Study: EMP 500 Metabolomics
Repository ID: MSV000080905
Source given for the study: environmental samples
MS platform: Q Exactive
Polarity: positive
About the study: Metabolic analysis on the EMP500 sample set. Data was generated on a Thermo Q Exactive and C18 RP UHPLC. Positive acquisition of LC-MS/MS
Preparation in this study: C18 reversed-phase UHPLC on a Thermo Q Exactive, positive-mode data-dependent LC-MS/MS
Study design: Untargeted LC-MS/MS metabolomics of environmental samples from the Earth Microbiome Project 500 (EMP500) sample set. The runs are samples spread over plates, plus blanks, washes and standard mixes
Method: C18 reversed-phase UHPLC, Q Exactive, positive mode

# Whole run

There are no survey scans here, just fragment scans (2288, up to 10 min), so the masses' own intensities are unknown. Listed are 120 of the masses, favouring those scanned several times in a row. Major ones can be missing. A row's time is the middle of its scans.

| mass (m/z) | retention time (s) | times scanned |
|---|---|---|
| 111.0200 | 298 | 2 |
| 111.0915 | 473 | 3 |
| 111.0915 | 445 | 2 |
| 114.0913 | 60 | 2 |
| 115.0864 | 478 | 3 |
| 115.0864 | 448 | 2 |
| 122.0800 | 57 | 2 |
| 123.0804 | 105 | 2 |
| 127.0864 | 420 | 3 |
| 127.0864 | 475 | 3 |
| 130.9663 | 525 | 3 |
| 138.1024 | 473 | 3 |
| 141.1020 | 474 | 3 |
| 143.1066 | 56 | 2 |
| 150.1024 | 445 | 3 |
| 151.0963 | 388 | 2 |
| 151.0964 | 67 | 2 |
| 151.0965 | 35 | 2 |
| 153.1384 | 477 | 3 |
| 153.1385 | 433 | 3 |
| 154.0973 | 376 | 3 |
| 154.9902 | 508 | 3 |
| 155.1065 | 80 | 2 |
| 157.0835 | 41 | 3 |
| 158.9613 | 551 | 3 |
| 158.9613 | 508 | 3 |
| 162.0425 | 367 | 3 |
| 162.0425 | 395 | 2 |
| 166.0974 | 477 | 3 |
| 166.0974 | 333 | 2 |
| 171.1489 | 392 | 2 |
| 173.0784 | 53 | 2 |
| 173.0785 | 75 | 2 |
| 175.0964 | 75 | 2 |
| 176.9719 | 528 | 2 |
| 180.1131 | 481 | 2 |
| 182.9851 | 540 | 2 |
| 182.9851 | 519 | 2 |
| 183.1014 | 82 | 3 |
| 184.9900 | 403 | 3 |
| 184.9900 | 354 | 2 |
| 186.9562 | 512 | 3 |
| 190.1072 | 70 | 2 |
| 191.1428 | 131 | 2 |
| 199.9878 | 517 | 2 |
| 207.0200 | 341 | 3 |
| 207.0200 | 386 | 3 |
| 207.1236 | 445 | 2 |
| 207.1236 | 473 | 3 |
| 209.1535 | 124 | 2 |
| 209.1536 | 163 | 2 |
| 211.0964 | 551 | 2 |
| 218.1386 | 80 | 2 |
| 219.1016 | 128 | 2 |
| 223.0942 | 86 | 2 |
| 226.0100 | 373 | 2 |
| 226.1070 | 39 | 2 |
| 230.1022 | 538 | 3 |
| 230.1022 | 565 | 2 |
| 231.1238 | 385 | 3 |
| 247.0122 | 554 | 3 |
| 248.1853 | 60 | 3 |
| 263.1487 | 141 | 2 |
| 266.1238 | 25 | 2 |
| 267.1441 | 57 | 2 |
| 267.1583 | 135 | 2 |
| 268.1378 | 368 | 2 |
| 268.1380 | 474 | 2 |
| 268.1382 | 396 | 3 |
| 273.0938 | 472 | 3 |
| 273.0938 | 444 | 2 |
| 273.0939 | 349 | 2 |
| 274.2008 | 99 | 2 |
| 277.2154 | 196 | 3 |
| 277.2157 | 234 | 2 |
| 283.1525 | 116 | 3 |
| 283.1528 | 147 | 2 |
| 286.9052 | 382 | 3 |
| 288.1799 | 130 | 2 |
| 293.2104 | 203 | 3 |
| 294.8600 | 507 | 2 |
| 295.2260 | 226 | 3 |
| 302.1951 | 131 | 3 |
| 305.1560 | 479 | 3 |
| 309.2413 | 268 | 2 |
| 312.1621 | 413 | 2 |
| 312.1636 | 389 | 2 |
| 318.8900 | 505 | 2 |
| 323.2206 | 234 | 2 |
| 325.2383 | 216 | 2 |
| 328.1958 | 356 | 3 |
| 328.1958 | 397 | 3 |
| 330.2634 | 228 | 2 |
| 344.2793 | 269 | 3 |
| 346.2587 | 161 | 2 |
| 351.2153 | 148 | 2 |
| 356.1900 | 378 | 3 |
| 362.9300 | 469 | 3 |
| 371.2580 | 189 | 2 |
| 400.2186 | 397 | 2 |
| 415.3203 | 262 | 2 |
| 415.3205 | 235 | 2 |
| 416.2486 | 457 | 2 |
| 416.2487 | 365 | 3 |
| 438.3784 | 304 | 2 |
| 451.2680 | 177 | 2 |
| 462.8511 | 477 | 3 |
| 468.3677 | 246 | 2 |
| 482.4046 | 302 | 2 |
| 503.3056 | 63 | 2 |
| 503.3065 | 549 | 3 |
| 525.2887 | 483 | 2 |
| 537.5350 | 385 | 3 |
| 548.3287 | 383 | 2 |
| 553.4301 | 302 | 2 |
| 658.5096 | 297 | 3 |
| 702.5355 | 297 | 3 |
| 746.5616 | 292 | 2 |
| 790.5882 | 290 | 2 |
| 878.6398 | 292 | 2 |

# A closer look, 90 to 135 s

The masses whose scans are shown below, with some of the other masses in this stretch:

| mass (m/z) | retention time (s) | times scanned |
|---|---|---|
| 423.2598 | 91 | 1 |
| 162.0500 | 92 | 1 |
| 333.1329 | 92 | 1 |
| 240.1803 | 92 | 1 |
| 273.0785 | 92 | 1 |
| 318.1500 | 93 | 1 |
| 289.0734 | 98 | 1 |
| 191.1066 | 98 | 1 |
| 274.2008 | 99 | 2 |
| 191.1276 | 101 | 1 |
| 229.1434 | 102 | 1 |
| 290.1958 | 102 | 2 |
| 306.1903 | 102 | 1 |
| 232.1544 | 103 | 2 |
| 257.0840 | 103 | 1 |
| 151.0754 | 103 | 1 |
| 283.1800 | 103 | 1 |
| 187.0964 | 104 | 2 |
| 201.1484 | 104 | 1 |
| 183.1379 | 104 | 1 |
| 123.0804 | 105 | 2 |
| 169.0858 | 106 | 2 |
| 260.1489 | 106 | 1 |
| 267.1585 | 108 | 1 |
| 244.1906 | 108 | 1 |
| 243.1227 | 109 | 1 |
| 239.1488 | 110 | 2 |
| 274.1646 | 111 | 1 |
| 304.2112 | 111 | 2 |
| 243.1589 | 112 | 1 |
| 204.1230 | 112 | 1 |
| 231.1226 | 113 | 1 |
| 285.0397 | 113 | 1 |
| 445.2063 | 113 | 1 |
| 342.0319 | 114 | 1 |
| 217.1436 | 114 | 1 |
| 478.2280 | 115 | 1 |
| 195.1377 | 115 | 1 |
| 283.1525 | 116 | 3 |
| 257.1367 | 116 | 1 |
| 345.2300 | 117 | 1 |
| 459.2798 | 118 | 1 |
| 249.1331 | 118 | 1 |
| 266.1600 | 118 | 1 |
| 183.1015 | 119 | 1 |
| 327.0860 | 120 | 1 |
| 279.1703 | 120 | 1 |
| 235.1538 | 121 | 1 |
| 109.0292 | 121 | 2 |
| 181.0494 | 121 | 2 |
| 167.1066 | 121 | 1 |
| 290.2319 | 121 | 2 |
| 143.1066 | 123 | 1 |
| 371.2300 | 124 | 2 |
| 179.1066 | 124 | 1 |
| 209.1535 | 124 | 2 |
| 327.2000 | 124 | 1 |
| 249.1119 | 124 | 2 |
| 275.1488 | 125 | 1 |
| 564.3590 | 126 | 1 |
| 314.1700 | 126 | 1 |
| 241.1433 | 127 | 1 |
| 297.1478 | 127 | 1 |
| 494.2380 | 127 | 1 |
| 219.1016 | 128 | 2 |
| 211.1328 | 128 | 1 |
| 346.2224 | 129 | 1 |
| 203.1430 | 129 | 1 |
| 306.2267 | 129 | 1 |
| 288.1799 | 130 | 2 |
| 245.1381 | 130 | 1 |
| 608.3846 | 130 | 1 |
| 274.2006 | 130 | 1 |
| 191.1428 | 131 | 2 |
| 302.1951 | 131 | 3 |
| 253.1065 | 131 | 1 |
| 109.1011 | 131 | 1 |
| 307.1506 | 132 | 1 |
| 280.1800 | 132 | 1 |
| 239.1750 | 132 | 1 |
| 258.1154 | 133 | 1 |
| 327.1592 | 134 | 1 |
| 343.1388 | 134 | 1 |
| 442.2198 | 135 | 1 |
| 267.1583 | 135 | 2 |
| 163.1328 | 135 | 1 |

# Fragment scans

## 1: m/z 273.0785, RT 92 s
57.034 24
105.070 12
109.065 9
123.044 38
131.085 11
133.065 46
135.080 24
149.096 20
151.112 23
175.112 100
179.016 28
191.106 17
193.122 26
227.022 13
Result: Likely formula C12H16O5S ([M+H]+, ion C12H17O5S+).
Annotated peaks:
- m/z 57.034 C3H5O+
- m/z 105.070 C8H9+
- m/z 109.065 C7H9O+
- m/z 123.044 C7H7O2+
- m/z 131.085 C10H11+
- m/z 133.065 C9H9O+
- m/z 135.080 C9H11O+
- m/z 149.096 C10H13O+
- m/z 151.112 C10H15O+
- m/z 175.112 C12H15O+
- m/z 179.016 C9H7O2S+
- m/z 191.106 C12H15O2+
- m/z 193.122 C12H17O2+

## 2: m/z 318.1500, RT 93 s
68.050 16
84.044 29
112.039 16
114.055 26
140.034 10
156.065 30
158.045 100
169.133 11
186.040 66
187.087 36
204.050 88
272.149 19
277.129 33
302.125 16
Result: Fragments with one fitting formula: 140.034 C6H6NO3+, 114.055 C5H8NO2+, 112.039 C5H6NO2+, 84.044 C4H6NO+, 68.050 C4H6N+. Often a marker: 84.044 (glutamate or glutamine fragment); isomers are possible. No formula scored well. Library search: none.

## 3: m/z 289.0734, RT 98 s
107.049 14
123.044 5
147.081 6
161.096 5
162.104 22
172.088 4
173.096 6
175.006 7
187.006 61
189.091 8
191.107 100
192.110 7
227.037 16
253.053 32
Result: Likely formula C12H16O6S ([M+H]+, ion C12H17O6S+).
Annotated peaks:
- m/z 107.049 C7H7O+
- m/z 123.044 C7H7O2+
- m/z 147.081 C10H11O+
- m/z 161.096 C11H13O+
- m/z 162.104 C11H14O+•
- m/z 175.006 C6H7O4S+
- m/z 187.006 C7H7O4S+
- m/z 189.091 C12H13O2+
- m/z 191.107 C12H15O2+
- m/z 227.037 C10H11O4S+
- m/z 253.053 C12H13O4S+

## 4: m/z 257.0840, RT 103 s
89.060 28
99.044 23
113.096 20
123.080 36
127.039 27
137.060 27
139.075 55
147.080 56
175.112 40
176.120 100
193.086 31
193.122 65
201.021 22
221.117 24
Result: Ion formula probably C12H17O4S+.
Annotated peaks:
- m/z 89.060 C4H9O2+
- m/z 99.044 C5H7O2+
- m/z 113.096 C7H13O+
- m/z 123.080 C8H11O+
- m/z 127.039 C6H7O3+
- m/z 137.060 C8H9O2+
- m/z 139.075 C8H11O2+
- m/z 147.080 C10H11O+
- m/z 175.112 C12H15O+
- m/z 176.120 C12H16O+•
- m/z 193.086 C11H13O3+
- m/z 193.122 C12H17O2+
- m/z 201.021 C8H9O4S+

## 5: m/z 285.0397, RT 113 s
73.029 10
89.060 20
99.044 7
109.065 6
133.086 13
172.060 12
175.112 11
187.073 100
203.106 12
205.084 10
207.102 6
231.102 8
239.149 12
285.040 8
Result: Ion formula probably C10H14NaO6S+.
Annotated peaks:
- m/z 73.029 C3H5O2+
- m/z 89.060 C4H9O2+
- m/z 99.044 C5H7O2+
- m/z 109.065 C7H9O+
- m/z 133.086 C6H13O3+
- m/z 187.073 C10H12NaO2+
- m/z 205.084 C10H14NaO3+
- m/z 285.040 C10H14NaO6S+ precursor

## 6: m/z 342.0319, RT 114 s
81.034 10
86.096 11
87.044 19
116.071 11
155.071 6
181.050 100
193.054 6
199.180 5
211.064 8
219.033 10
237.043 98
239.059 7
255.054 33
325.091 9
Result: Fragments with one fitting formula: 116.071 C5H10NO2+, 87.044 C4H7O2+, 86.096 C5H12N+, 81.034 C5H5O+. Ranked ion formulas (unconfirmed): C10H16NO8S2+ 0.27. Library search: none.

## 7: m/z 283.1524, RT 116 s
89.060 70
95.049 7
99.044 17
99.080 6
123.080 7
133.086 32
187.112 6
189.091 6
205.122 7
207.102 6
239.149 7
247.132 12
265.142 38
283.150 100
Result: Neutral losses: H2O to 265.142, 2 H2O to 247.132. Fragments with one fitting formula: 133.086 C6H13O3+, 99.080 C6H11O+, 99.044 C5H7O2+, 95.049 C6H7O+, 89.060 C4H9O2+. Often a marker: 133.086 (polyethylene glycol unit), 89.060 (polyethylene glycol unit); isomers are possible. No formula scored well. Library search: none.

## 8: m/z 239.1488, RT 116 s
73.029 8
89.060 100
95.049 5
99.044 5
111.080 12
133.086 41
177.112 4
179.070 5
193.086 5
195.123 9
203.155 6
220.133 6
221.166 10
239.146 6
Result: [M+H]+ of C10H22O6; a weak lead is pentaethylene glycol, OCCOCCOCCOCCOCCO or something close to it.
Ranked candidates for C10H22O6 [M+H]+:
- pentaethylene glycol, OCCOCCOCCOCCOCCO 0.43
- not listed 0.57
Annotated peaks:
- m/z 73.029 C3H5O2+
- m/z 89.060 C4H9O2+
- m/z 95.049 C6H7O+
- m/z 99.044 C5H7O2+
- m/z 111.080 C7H11O+
- m/z 133.086 C6H13O3+
- m/z 195.123 C8H19O5+

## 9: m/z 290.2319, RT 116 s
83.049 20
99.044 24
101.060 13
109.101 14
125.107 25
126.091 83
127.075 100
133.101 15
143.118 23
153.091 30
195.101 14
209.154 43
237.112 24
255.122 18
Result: Ion formula probably C15H32NO4+.
Annotated peaks:
- m/z 83.049 C5H7O+
- m/z 99.044 C5H7O2+
- m/z 101.060 C5H9O2+
- m/z 109.101 C8H13+
- m/z 127.075 C7H11O2+
- m/z 133.101 C10H13+
- m/z 153.091 C9H13O2+
- m/z 209.154 C13H21O2+

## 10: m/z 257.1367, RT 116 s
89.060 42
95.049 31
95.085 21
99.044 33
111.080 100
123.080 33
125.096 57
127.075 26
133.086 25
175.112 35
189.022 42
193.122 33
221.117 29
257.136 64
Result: Neutral losses: CH2O2 + H2O to 193.122. Fragments with one fitting formula: 95.085 C7H11+, 89.060 C4H9O2+. Often a marker: 89.060 (polyethylene glycol unit); isomers are possible. No formula scored well. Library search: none.

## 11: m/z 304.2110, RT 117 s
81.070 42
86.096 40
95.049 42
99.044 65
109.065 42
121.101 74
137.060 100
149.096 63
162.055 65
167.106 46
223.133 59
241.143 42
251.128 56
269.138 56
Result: Tentatively the lipid CAR 8:0;O (C15H29NO5, [M+H]+). A better scan would help confirm this.
Annotated peaks:
- m/z 81.070 C6H9+
- m/z 86.096 C5H12N+
- m/z 95.049 C6H7O+
- m/z 99.044 C5H7O2+
- m/z 109.065 C7H9O+
- m/z 121.101 C9H13+
- m/z 137.060 C8H9O2+
- m/z 149.096 C10H13O+
- m/z 167.106 C10H15O2+
- m/z 223.133 C13H19O3+
- m/z 241.143 C13H21O4+

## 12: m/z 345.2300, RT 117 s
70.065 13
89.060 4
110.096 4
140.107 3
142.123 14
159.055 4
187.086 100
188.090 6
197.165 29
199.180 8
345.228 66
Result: Likely formula C19H28N4O2 ([M+H]+, ion C19H29N4O2+).
Annotated peaks:
- m/z 70.065 C4H8N+
- m/z 142.123 C8H16NO+
- m/z 187.086 C11H11N2O+
- m/z 197.165 C11H21N2O+
- m/z 199.180 C11H23N2O+
- m/z 345.228 C19H29N4O2+ precursor

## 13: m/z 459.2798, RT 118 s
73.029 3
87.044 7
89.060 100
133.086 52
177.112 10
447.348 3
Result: Tentatively decaethylene glycol, OCCOCCOCCOCCOCCOCCOCCOCCOCCOCCO (C20H42O11, [M+H]+). Class: Organooxygen compounds.
Ranked candidates for C20H42O11 [M+H]+:
- decaethylene glycol, OCCOCCOCCOCCOCCOCCOCCOCCOCCOCCO 0.67
- not listed 0.33
Annotated peaks:
- m/z 87.044 C4H7O2+
- m/z 89.060 C4H9O2+
- m/z 133.086 C6H13O3+
- m/z 177.112 C8H17O4+

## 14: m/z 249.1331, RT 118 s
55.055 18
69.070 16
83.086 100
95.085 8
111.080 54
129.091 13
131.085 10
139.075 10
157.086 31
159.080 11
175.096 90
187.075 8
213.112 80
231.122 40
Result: Tentatively the lipid MG 8:1;O2 (C11H20O6, [M+H]+).
Annotated peaks:
- m/z 55.055 C4H7+
- m/z 69.070 C5H9+
- m/z 83.086 C6H11+
- m/z 95.085 C7H11+
- m/z 111.080 C7H11O+
- m/z 129.091 C7H13O2+
- m/z 131.085 C10H11+
- m/z 139.075 C8H11O2+
- m/z 157.086 C8H13O3+
- m/z 159.080 C11H11O+
- m/z 175.096 C8H15O4+
- m/z 213.112 C11H17O4+
- m/z 231.122 C11H19O5+

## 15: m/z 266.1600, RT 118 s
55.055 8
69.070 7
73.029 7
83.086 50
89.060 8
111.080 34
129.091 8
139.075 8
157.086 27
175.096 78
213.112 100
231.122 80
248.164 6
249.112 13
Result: Appears at about the same time as scan 14, and the two masses fit one molecule, C11H20O6, as [M+H]+ there and [M+NH4]+ here. Tentatively the lipid MG 8:1;O2 (C11H20O6, [M+NH4]+).
Annotated peaks:
- m/z 55.055 C4H7+
- m/z 69.070 C5H9+
- m/z 73.029 C3H5O2+
- m/z 83.086 C6H11+
- m/z 89.060 C4H9O2+
- m/z 111.080 C7H11O+
- m/z 129.091 C7H13O2+
- m/z 139.075 C8H11O2+
- m/z 157.086 C8H13O3+
- m/z 175.096 C8H15O4+
- m/z 213.112 C11H17O4+
- m/z 231.122 C11H19O5+

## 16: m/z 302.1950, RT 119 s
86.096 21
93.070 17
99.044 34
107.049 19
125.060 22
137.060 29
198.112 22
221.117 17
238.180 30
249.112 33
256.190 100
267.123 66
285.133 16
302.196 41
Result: Ion formula probably C15H28NO5+.
Ranked candidates for C15H27NO5 [M+H]+:
- 9-[[(1S)-1-carboxy-3-methylbutyl]amino]-9-oxononanoic acid, CC(C)CC(NC(=O)CCCCCCCC(=O)O)C(=O)O (in silico) 0.11
- not listed 0.89
Annotated peaks:
- m/z 86.096 C5H12N+
- m/z 93.070 C7H9+
- m/z 99.044 C5H7O2+
- m/z 107.049 C7H7O+
- m/z 125.060 C7H9O2+
- m/z 137.060 C8H9O2+
- m/z 198.112 C10H16NO3+
- m/z 221.117 C13H17O3+
- m/z 238.180 C14H24NO2+
- m/z 256.190 C14H26NO3+
- m/z 302.196 C15H28NO5+ precursor

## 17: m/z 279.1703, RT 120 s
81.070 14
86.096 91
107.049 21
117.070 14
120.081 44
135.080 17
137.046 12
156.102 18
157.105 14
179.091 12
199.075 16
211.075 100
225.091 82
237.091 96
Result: Composition C15H23N2O3+; not identified further. A better scan would help confirm this.

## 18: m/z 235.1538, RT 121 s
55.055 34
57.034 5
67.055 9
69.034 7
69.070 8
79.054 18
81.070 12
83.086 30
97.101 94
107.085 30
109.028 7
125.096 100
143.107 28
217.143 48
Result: Tentatively the lipid MG 8:0;O (C11H22O5, [M+H]+).
Annotated peaks:
- m/z 55.055 C4H7+
- m/z 57.034 C3H5O+
- m/z 67.055 C5H7+
- m/z 69.034 C4H5O+
- m/z 69.070 C5H9+
- m/z 79.054 C6H7+
- m/z 81.070 C6H9+
- m/z 83.086 C6H11+
- m/z 97.101 C7H13+
- m/z 107.085 C8H11+
- m/z 109.028 C6H5O2+
- m/z 125.096 C8H13O+
- m/z 143.107 C8H15O2+
- m/z 217.143 C11H21O4+

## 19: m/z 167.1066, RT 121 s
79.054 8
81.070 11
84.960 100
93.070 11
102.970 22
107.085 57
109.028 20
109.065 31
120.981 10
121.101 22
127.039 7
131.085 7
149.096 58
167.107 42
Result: Composition C10H15O2+; not identified further.
Annotated peaks:
- m/z 79.054 C6H7+
- m/z 81.070 C6H9+
- m/z 93.070 C7H9+
- m/z 107.085 C8H11+
- m/z 109.028 C6H5O2+
- m/z 109.065 C7H9O+
- m/z 121.101 C9H13+
- m/z 131.085 C10H11+
- m/z 149.096 C10H13O+
- m/z 167.107 C10H15O2+ precursor

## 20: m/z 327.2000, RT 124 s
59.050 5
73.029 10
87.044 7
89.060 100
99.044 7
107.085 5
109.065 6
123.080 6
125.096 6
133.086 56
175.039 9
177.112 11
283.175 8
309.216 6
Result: Tentatively heptaethylene glycol, OCCOCCOCCOCCOCCOCCOCCO (C14H30O8, [M+H]+).
Ranked candidates for C14H30O8 [M+H]+:
- heptaethylene glycol, OCCOCCOCCOCCOCCOCCOCCO 0.69
- not listed 0.31
Annotated peaks:
- m/z 59.050 C3H7O+
- m/z 73.029 C3H5O2+
- m/z 87.044 C4H7O2+
- m/z 89.060 C4H9O2+
- m/z 99.044 C5H7O2+
- m/z 107.085 C8H11+
- m/z 109.065 C7H9O+
- m/z 123.080 C8H11O+
- m/z 125.096 C8H13O+
- m/z 133.086 C6H13O3+
- m/z 177.112 C8H17O4+
- m/z 283.175 C12H27O7+

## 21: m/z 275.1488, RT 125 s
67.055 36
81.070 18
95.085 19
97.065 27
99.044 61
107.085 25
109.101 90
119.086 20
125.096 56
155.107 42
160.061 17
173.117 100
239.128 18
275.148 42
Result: Likely formula C13H22O6 ([M+H]+, ion C13H23O6+).
Annotated peaks:
- m/z 67.055 C5H7+
- m/z 81.070 C6H9+
- m/z 95.085 C7H11+
- m/z 97.065 C6H9O+
- m/z 99.044 C5H7O2+
- m/z 107.085 C8H11+
- m/z 109.101 C8H13+
- m/z 119.086 C9H11+
- m/z 125.096 C8H13O+
- m/z 155.107 C9H15O2+
- m/z 173.117 C9H17O3+
- m/z 239.128 C13H19O4+
- m/z 275.148 C13H23O6+ precursor

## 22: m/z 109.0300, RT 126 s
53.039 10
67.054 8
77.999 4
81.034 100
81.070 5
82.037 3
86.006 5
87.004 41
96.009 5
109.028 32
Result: Likely formula C6H4O2 ([M+H]+, ion C6H5O2+).
Ranked candidates for C6H4O2 [M+H]+:
- 1,4-benzoquinone, O=C1C=CC(=O)C=C1 0.30
- 1,2-Benzoquinone, O=C1C=CC=CC1=O 0.07
- 7-oxabicyclo[2.2.1]hepta-3,5-dien-2-one, O=C1C=C2C=CC1O2 0.04
- not listed 0.59
Annotated peaks:
- m/z 53.039 C4H5+
- m/z 81.034 C5H5O+
- m/z 109.028 C6H5O2+ precursor

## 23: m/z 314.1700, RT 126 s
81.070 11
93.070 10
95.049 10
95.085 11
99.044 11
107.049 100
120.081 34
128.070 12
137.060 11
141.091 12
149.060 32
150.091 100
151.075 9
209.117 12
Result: Fragments with one fitting formula: 141.091 C8H13O2+, 120.081 C8H10N+, 99.044 C5H7O2+, 95.085 C7H11+, 95.049 C6H7O+, 93.070 C7H9+, 81.070 C6H9+. Often a marker: 120.081 (phenylalanine immonium); isomers are possible. Ranked ion formulas (unconfirmed): C14H24N3O5+ 0.26. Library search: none.

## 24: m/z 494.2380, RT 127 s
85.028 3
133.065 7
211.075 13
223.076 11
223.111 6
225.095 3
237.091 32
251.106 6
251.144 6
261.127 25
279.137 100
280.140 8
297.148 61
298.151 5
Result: Composition C25H36NO9+; not identified further.
Annotated peaks:
- m/z 133.065 C9H9O+
- m/z 211.075 C14H11O2+
- m/z 223.076 C15H11O2+
- m/z 223.111 C16H15O+
- m/z 237.091 C16H13O2+
- m/z 251.106 C17H15O2+
- m/z 251.144 C18H19O+
- m/z 261.127 C19H17O+
- m/z 297.148 C19H21O3+

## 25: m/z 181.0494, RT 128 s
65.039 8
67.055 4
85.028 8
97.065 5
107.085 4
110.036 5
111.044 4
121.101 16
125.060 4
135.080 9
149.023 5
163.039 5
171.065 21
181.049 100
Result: Tentatively Syringic acid, COc1cc(C(=O)O)cc(OC)c1O (C9H10O5, [M+H-H2O]+).
Ranked candidates for C9H10O5 [M+H-H2O]+:
- Syringic acid, COc1cc(C(=O)O)cc(OC)c1O 0.56
- 3-Hydroxy-4,5-dimethoxybenzoic acid, COc1cc(C(=O)O)cc(O)c1OC 0.05
- not listed 0.39
Annotated peaks:
- m/z 65.039 C5H5+
- m/z 67.055 C5H7+
- m/z 85.028 C4H5O2+
- m/z 97.065 C6H9O+
- m/z 110.036 C6H6O2+•
- m/z 111.044 C6H7O2+
- m/z 125.060 C7H9O2+
- m/z 149.023 C8H5O3+
- m/z 163.039 C9H7O3+
- m/z 181.049 C9H9O4+ precursor

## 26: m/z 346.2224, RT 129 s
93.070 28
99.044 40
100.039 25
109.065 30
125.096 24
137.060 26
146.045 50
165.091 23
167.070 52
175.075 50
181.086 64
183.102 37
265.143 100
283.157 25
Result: Ion formula probably C17H32NO6+.
Annotated peaks:
- m/z 93.070 C7H9+
- m/z 99.044 C5H7O2+
- m/z 109.065 C7H9O+
- m/z 125.096 C8H13O+
- m/z 137.060 C8H9O2+
- m/z 165.091 C10H13O2+
- m/z 167.070 C9H11O3+
- m/z 175.075 C11H11O2+
- m/z 181.086 C10H13O3+
- m/z 183.102 C10H15O3+
- m/z 265.143 C15H21O4+

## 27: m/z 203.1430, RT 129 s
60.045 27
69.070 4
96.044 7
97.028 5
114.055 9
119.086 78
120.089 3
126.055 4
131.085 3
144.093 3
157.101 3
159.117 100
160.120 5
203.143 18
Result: Ion formula probably C14H19O+.
Annotated peaks:
- m/z 119.086 C9H11+
- m/z 159.117 C12H15+
- m/z 203.143 C14H19O+ precursor

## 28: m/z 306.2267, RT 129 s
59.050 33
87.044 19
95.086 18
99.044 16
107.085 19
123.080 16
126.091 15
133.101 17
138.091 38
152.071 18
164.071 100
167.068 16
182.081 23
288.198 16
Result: Composition C15H32NO5+; not identified further. A better scan would help confirm this.
Annotated peaks:
- m/z 59.050 C3H7O+
- m/z 87.044 C4H7O2+
- m/z 95.086 C7H11+
- m/z 99.044 C5H7O2+
- m/z 107.085 C8H11+
- m/z 123.080 C8H11O+
- m/z 133.101 C10H13+
- m/z 152.071 C8H10NO2+

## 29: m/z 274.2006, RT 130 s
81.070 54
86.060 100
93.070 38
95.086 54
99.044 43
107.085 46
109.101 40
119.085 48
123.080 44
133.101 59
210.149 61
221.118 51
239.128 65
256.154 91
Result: Ion formula probably C14H28NO4+.
Annotated peaks:
- m/z 81.070 C6H9+
- m/z 93.070 C7H9+
- m/z 95.086 C7H11+
- m/z 99.044 C5H7O2+
- m/z 107.085 C8H11+
- m/z 109.101 C8H13+
- m/z 119.085 C9H11+
- m/z 123.080 C8H11O+
- m/z 133.101 C10H13+
- m/z 210.149 C12H20NO2+

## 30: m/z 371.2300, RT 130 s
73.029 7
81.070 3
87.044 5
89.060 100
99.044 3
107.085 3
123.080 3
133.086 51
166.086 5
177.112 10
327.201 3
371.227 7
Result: Tentatively Octaethylene glycol, OCCOCCOCCOCCOCCOCCOCCOCCO (C16H34O9, [M+H]+).
Ranked candidates for C16H34O9 [M+H]+:
- Octaethylene glycol, OCCOCCOCCOCCOCCOCCOCCOCCO 0.70
- not listed 0.30
Annotated peaks:
- m/z 73.029 C3H5O2+
- m/z 87.044 C4H7O2+
- m/z 89.060 C4H9O2+
- m/z 133.086 C6H13O3+
- m/z 177.112 C8H17O4+
- m/z 371.227 C16H35O9+ precursor

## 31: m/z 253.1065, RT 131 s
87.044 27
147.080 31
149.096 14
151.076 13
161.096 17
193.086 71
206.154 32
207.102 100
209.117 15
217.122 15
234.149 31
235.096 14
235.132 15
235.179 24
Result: Likely formula C13H16O5 ([M+H]+, ion C13H17O5+).
Annotated peaks:
- m/z 87.044 C4H7O2+
- m/z 147.080 C10H11O+
- m/z 149.096 C10H13O+
- m/z 151.076 C9H11O2+
- m/z 161.096 C11H13O+
- m/z 193.086 C11H13O3+
- m/z 207.102 C12H15O3+
- m/z 209.117 C12H17O3+
- m/z 235.096 C13H15O4+

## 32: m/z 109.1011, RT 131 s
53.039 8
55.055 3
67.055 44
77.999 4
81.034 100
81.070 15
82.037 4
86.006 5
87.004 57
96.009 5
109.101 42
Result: Composition C8H13+; not identified further. Some main peaks are unassigned, so the spectrum may be mixed.

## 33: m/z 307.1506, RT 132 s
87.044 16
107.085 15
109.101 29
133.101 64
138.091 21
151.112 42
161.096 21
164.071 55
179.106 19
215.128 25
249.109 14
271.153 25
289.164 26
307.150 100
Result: Likely formula C15H24O5 ([M+Na]+, ion C15H24NaO5+).
Annotated peaks:
- m/z 87.044 C4H7O2+
- m/z 107.085 C8H11+
- m/z 109.101 C8H13+
- m/z 133.101 C10H13+
- m/z 151.112 C10H15O+
- m/z 161.096 C11H13O+
- m/z 179.106 C11H15O2+
- m/z 215.128 C11H19O4+
- m/z 249.109 C12H18NaO4+
- m/z 307.150 C15H24NaO5+ precursor

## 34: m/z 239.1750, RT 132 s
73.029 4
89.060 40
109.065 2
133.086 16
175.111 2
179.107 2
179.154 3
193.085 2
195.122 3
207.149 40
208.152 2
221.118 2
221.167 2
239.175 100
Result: Likely formula C13H22N2O2 ([M+H]+, ion C13H23N2O2+).
Annotated peaks:
- m/z 73.029 C3H5O2+
- m/z 109.065 C7H9O+
- m/z 175.111 C12H15O+
- m/z 179.154 C11H19N2+
- m/z 207.149 C12H19N2O+
- m/z 239.175 C13H23N2O2+ precursor

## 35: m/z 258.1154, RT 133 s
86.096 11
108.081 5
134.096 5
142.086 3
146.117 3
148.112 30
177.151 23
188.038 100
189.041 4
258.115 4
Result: Ranked ion formulas (unconfirmed): C12H20NO3S+ 0.67. If right, neutral C12H19NO3S, [M+H]+. If C12H20NO3S+: assigned product ions: 188.038 C7H10NO3S+, 148.112 C10H14N+, 134.096 C9H12N+, 108.081 C7H10N+, 86.096 C5H12N+. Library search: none.

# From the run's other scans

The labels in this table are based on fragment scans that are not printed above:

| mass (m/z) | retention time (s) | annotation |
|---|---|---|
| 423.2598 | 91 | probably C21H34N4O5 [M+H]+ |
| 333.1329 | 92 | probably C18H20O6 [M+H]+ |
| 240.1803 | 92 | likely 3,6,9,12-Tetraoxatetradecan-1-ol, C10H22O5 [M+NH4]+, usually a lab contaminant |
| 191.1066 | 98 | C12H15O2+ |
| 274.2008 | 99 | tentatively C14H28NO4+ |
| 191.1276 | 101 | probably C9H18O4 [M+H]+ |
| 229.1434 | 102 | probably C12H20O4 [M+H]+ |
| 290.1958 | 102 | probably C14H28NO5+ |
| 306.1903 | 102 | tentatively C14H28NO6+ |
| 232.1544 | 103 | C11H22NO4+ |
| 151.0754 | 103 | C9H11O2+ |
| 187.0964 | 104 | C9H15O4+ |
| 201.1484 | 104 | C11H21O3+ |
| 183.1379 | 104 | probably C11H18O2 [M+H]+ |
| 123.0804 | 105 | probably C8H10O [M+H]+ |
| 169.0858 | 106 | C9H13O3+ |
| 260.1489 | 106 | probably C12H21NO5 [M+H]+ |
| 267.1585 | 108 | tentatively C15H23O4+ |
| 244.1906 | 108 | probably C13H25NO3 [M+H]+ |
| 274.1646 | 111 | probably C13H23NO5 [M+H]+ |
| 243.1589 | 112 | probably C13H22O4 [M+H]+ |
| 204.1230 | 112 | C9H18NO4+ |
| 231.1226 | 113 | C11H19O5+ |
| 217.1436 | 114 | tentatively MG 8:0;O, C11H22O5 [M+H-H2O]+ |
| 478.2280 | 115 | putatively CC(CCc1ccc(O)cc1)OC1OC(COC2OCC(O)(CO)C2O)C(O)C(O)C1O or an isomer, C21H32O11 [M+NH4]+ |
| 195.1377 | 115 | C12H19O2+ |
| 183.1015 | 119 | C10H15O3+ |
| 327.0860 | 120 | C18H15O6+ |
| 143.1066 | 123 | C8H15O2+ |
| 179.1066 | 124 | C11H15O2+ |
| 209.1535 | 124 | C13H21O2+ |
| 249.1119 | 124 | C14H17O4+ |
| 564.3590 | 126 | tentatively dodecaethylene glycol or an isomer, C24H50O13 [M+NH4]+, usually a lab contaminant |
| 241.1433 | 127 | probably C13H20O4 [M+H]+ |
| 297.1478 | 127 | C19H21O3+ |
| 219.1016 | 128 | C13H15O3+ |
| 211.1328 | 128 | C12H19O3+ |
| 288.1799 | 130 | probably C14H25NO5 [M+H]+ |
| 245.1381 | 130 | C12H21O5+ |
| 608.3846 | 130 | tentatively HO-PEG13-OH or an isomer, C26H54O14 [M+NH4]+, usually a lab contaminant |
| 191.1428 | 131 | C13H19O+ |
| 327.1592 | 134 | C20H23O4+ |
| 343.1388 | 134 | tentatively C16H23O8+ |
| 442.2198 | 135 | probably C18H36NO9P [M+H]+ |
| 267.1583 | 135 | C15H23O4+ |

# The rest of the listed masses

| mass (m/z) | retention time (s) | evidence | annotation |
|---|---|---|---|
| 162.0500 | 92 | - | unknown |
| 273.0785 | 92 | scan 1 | probably C12H16O5S [M+H]+ |
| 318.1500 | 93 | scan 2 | unknown |
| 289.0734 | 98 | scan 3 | probably C12H16O6S [M+H]+ |
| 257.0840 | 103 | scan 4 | tentatively C12H17O4S+ |
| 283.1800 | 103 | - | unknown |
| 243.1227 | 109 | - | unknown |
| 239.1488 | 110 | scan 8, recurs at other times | tentatively pentaethylene glycol or an isomer, C10H22O6 [M+H]+, usually a lab contaminant (perhaps background, or a peak's tail) |
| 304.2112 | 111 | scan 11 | tentatively CAR 8:0;O, C15H29NO5 [M+H]+ |
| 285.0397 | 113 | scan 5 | tentatively C10H14NaO6S+ |
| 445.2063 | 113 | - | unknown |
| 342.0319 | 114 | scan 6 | unknown |
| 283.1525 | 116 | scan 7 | unknown |
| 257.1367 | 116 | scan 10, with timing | probably [M+Na]+ of the molecule that gives 235.1538 (tentatively MG 8:0;O) |
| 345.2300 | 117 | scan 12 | probably C19H28N4O2 [M+H]+ |
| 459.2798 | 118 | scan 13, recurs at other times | tentatively decaethylene glycol, C20H42O11 [M+H]+, usually a lab contaminant (perhaps background, or a peak's tail) |
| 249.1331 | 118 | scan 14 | tentatively MG 8:1;O2, C11H20O6 [M+H]+ |
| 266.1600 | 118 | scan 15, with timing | probably [M+NH4]+ of the molecule that gives 249.1331 (tentatively MG 8:1;O2) |
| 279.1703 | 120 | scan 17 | probably C15H23N2O3+ |
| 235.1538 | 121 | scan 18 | tentatively MG 8:0;O, C11H22O5 [M+H]+ |
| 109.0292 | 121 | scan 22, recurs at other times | probably C6H4O2 [M+H]+ (perhaps background, or a peak's tail) |
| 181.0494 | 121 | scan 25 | tentatively Syringic acid, C9H10O5 [M+H-H2O]+ |
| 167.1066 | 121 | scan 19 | C10H15O2+ |
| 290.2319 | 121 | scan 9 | tentatively C15H32NO4+ |
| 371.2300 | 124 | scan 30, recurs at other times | tentatively Octaethylene glycol, C16H34O9 [M+H]+, usually a lab contaminant (perhaps background, or a peak's tail) |
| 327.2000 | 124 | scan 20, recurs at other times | tentatively heptaethylene glycol, C14H30O8 [M+H]+, usually a lab contaminant (perhaps background, or a peak's tail) |
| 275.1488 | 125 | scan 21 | probably C13H22O6 [M+H]+ |
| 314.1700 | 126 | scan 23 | unknown |
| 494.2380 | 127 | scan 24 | C25H36NO9+ |
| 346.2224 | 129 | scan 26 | tentatively C17H32NO6+ |
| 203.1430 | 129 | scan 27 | tentatively C14H19O+ |
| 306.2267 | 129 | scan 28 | probably C15H32NO5+ |
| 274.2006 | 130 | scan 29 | tentatively C14H28NO4+ |
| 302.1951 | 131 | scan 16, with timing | probably [M+NH4]+ of the molecule that gives 307.1506 (C15H24O5) |
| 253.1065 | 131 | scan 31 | probably C13H16O5 [M+H]+ |
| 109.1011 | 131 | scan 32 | probably C8H13+ (the spectrum may be mixed) |
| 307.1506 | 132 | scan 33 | probably C15H24O5 [M+Na]+ |
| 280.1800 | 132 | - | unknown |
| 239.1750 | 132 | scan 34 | probably C13H22N2O2 [M+H]+ |
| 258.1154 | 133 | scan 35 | unknown |
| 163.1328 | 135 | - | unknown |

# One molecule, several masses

- At 118 s, 2 masses probably come from one molecule, tentatively MG 8:1;O2 (C11H20O6): 249.1331 [M+H]+ and 266.1600 [M+NH4]+.
- At 121 s, 2 masses probably come from one molecule, tentatively MG 8:0;O (C11H22O5): 235.1538 [M+H]+ and 257.1367 [M+Na]+.
- At 132 s, 2 masses probably come from one molecule, C15H24O5: 307.1506 [M+Na]+ and 302.1951 [M+NH4]+.